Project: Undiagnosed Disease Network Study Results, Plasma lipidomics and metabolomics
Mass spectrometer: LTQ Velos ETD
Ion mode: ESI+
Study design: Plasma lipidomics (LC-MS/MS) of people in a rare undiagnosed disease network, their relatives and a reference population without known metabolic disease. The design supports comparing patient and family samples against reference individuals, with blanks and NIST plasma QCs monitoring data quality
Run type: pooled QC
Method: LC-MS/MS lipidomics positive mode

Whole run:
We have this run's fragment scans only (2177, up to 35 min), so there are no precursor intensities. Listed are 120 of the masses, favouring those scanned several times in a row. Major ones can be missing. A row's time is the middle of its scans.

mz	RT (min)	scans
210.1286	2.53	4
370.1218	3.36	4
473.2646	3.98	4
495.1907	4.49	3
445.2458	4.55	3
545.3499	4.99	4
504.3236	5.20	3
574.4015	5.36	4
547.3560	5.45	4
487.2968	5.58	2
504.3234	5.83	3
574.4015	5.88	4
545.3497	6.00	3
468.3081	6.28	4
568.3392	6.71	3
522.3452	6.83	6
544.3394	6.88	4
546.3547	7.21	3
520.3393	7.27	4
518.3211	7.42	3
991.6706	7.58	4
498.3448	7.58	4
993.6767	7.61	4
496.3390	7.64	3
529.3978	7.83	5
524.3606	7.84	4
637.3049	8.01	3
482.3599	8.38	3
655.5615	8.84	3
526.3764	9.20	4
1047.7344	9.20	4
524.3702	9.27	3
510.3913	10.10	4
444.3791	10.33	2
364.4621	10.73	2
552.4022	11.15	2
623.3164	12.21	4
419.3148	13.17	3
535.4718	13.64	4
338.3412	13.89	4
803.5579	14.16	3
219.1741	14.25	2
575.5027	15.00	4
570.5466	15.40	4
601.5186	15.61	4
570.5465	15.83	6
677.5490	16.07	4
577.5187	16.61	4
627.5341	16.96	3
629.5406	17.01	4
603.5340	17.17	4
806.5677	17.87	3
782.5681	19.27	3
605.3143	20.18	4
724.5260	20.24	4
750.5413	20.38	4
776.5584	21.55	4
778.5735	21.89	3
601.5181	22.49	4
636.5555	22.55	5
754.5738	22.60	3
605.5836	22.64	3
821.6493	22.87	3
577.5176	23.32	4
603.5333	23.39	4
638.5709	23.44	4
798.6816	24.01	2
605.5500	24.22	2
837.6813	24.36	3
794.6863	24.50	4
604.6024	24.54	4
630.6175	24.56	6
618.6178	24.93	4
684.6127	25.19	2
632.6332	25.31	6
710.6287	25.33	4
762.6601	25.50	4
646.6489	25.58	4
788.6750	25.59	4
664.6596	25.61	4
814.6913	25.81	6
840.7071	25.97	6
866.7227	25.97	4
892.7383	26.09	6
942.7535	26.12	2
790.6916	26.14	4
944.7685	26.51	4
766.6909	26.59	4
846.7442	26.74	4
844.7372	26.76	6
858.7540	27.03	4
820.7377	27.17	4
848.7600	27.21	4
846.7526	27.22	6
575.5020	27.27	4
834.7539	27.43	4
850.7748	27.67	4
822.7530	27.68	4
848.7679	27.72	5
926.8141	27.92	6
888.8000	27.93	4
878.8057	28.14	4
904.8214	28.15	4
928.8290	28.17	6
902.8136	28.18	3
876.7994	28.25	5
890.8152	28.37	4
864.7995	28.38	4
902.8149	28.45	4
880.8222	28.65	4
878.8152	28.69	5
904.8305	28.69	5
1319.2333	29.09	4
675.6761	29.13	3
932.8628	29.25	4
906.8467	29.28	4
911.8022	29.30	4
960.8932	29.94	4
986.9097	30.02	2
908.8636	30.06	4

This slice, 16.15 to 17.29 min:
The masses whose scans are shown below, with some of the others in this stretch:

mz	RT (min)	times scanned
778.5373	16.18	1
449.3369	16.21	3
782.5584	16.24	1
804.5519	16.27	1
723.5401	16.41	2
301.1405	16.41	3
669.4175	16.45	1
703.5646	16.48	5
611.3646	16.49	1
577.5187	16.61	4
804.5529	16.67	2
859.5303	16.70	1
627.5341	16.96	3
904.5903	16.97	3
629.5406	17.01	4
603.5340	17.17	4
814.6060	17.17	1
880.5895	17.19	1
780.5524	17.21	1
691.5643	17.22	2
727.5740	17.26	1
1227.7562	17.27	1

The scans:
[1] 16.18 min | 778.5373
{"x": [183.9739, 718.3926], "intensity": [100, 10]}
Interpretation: Best ion formula, uncertain: C44H77NO8P+. Much of the strong signal is not assigned to this ion.

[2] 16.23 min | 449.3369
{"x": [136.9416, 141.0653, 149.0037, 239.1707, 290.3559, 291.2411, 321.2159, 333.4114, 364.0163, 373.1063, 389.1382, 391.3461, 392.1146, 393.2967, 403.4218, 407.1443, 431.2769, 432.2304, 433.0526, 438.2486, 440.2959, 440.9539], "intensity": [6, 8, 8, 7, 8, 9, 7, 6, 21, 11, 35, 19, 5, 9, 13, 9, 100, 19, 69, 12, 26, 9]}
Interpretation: Best ion formula, uncertain: C26H45N2O4+. A better scan would help confirm this. Much of the strong signal is not assigned to this ion.

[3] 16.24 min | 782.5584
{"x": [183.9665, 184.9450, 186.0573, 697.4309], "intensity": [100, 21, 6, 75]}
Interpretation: Best ion formula, uncertain: C44H79NO8P+. What was isolated is the M+2 isotope of that ion.

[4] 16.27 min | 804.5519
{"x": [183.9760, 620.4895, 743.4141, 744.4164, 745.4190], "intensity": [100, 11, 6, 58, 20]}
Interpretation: Best ion formula, uncertain: C46H79NO8P+.

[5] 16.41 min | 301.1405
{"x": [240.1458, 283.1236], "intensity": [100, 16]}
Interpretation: Best ion formula, uncertain: C16H22NaO4+. A better scan would help confirm this. Much of the strong signal is not assigned to this ion.

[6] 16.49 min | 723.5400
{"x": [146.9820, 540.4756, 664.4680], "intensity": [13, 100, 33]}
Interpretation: Tentatively the lipid SM 34:2;O2 (C39H77N2O6P, [M+Na]+).
Peak formulas, by exact mass: 146.9820 C2H5NaO4P+; 664.4680 C36H68NNaO6P+

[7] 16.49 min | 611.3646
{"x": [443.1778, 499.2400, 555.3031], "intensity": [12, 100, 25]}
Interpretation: Best ion formula, uncertain: C40H52O3P+. Likely class: Benzene and substituted derivatives.
Peak formulas, by exact mass: 443.1778 C28H28O3P+; 499.2400 C32H36O3P+; 555.3031 C36H44O3P+
Structure candidates for C40H51O3P [M+H]+, most likely first: CC(C)(C)c1ccc(OP(Oc2ccc(-c3ccccc3)cc2)Oc2ccc(C(C)(C)C)cc2C(C)(C)C)c(C(C)(C)C)c1 (in silico) (0.10); something else (0.90)

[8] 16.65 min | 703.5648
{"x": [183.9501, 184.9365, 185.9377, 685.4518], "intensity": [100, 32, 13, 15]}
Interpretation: Best ion formula, uncertain: C39H78N2O6P+. What was isolated is the M+2 isotope of that ion.

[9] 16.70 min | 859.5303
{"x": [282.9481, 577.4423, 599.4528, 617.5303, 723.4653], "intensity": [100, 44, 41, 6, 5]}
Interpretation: C43H81NaO13P+; most likely C43H81O13P as [M+Na]+. No structure assigned. A better scan would help confirm this.
Peak formulas, by exact mass: 282.9481 C6H4O11P+; 577.4423 C33H62NaO6+; 599.4528 C34H63O8+

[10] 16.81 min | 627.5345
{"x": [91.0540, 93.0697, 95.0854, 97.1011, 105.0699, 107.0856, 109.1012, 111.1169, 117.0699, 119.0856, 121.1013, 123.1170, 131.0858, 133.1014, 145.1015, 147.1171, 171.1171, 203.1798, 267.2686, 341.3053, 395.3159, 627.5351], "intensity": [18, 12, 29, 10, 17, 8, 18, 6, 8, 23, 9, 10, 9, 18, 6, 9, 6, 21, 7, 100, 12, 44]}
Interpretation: Best ion formula, uncertain: C41H71O4+.
Peak formulas, by exact mass: 91.0540 C7H7+; 93.0697 C7H9+; 95.0854 C7H11+; 97.1011 C7H13+; 105.0699 C8H9+; 107.0856 C8H11+; 109.1012 C8H13+; 111.1169 C8H15+; 117.0699 C9H9+; 119.0856 C9H11+; 121.1013 C9H13+; 123.1170 C9H15+; 131.0858 C10H11+; 133.1014 C10H13+; 145.1015 C11H13+; 147.1171 C11H15+; 171.1171 C13H15+; 203.1798 C15H23+; 267.2686 C18H35O+; 341.3053 C21H41O3+; 395.3159 C24H43O4+; 627.5351 C41H71O4+ precursor

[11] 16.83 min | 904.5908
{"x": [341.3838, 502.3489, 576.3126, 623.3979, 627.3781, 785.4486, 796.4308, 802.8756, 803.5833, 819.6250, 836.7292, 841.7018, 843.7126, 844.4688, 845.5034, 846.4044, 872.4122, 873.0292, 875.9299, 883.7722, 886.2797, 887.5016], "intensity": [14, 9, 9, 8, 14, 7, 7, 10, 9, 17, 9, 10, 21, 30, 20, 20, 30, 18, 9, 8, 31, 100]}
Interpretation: Best ion formula, uncertain: C47H87NO13P+. Much of the strong signal is not assigned to this ion.

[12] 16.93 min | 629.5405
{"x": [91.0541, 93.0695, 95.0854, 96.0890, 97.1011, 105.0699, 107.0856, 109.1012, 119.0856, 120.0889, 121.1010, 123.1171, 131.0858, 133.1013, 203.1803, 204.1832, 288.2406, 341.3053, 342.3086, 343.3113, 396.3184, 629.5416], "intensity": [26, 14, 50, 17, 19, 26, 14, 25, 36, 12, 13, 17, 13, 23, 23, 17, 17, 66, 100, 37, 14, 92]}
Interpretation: Best ion formula, uncertain: C41H71O4+. What was isolated is the M+2 isotope of that ion.

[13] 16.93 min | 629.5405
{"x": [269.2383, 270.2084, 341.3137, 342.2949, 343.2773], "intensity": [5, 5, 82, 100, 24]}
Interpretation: Best ion formula, uncertain: C41H71O4+. What was isolated is the M+2 isotope of that ion.

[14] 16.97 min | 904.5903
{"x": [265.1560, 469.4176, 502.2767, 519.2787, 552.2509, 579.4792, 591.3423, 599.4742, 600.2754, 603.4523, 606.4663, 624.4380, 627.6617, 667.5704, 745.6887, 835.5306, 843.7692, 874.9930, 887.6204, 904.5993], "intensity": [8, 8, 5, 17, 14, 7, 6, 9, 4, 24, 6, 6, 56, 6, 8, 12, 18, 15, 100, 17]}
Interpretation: Best ion formula, uncertain: C47H87NO13P+.

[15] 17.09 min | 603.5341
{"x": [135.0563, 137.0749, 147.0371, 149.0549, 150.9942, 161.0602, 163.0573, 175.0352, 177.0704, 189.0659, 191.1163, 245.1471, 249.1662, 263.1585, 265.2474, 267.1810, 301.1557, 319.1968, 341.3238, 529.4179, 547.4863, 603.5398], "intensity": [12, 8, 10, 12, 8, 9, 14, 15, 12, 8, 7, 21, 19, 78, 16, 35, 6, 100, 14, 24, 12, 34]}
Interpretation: Composition C39H71O4+; not identified further. A better scan would help confirm this. Much of the strong signal is not assigned to this ion.

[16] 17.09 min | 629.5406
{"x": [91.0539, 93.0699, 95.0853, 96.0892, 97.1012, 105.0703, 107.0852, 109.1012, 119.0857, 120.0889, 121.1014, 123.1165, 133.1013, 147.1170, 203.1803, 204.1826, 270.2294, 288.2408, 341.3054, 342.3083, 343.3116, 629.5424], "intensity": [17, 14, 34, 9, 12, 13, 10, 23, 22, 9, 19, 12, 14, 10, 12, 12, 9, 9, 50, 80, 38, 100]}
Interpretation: Best ion formula, uncertain: C41H71O4+. What was isolated is the M+2 isotope of that ion.

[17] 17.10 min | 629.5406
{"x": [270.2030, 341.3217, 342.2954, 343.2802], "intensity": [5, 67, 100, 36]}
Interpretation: Best ion formula, uncertain: C41H71O4+. What was isolated is the M+2 isotope of that ion.

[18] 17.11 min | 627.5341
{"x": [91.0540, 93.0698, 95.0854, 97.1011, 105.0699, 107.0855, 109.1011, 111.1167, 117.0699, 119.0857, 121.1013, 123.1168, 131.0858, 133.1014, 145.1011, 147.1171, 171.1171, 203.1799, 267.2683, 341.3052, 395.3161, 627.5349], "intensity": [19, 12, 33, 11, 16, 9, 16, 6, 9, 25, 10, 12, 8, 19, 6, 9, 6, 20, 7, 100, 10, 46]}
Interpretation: Best ion formula, uncertain: C41H71O4+.
Peak formulas, by exact mass: 91.0540 C7H7+; 93.0698 C7H9+; 95.0854 C7H11+; 97.1011 C7H13+; 105.0699 C8H9+; 107.0855 C8H11+; 109.1011 C8H13+; 111.1167 C8H15+; 117.0699 C9H9+; 119.0857 C9H11+; 121.1013 C9H13+; 123.1168 C9H15+; 131.0858 C10H11+; 133.1014 C10H13+; 145.1011 C11H13+; 147.1171 C11H15+; 171.1171 C13H15+; 203.1799 C15H23+; 267.2683 C18H35O+; 341.3052 C21H41O3+; 395.3161 C24H43O4+; 627.5349 C41H71O4+ precursor

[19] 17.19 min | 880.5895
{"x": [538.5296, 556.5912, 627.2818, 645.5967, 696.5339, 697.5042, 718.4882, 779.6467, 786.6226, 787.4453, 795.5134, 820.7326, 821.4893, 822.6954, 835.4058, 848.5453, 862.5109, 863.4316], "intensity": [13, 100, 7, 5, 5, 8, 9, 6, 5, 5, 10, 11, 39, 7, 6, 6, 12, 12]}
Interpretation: Best ion formula, uncertain: C45H87NO13P+.

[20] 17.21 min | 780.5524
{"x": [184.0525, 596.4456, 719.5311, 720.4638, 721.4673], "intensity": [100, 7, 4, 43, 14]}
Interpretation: Probably PC 36:5, C44H78NO8P, as [M+H]+. A better scan would help confirm this.
Peak formulas, by exact mass: 596.4456 C34H63NO5P+

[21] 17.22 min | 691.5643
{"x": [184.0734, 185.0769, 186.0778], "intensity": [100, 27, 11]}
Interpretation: Reads as inorganic or metal-containing ion. A better scan would help confirm this.

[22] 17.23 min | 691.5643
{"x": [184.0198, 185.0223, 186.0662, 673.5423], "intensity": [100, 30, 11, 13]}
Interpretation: Reads as inorganic or metal-containing ion. A better scan would help confirm this.

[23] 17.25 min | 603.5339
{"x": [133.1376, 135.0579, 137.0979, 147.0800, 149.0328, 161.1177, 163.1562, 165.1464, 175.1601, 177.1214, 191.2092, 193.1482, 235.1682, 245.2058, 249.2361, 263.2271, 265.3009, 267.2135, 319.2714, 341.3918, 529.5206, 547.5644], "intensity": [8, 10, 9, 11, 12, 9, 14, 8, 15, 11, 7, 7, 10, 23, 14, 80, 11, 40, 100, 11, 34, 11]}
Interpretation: Best ion formula, uncertain: C39H71O4+. Much of the strong signal is not assigned to this ion.

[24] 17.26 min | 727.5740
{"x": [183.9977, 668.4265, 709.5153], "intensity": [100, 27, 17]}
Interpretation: Best ion formula, uncertain: C41H80N2O6P+. A better scan would help confirm this. Much of the strong signal is not assigned to this ion.

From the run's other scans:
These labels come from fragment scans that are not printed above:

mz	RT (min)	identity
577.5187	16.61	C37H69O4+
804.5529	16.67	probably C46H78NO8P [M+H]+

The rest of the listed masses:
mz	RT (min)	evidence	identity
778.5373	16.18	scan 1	tentatively C44H77NO8P+ (the spectrum may be mixed)
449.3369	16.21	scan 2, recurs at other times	tentatively C26H45N2O4+ (the spectrum may be mixed) (perhaps background, or a peak's tail)
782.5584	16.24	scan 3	perhaps an isotope peak of C44H79NO8P+
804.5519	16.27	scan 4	tentatively C46H79NO8P+
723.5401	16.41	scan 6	tentatively SM 34:2;O2, C39H77N2O6P [M+Na]+
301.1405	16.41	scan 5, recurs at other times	tentatively C16H22NaO4+ (the spectrum may be mixed) (perhaps background, or a peak's tail)
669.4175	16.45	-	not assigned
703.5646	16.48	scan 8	perhaps an isotope peak of C39H78N2O6P+
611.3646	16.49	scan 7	tentatively C40H52O3P+
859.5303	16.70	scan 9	probably C43H81O13P [M+Na]+
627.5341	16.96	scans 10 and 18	tentatively C41H71O4+
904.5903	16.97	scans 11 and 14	tentatively C47H87NO13P+ (the spectrum may be mixed)
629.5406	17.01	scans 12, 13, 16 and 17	perhaps an isotope peak of C41H71O4+
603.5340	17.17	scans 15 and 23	probably C39H71O4+ (the spectrum may be mixed)
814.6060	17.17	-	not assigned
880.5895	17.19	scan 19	tentatively C45H87NO13P+
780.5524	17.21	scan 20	likely PC 36:5, C44H78NO8P [M+H]+
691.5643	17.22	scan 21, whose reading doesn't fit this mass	not assigned
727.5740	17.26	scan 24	tentatively C41H80N2O6P+ (the spectrum may be mixed)
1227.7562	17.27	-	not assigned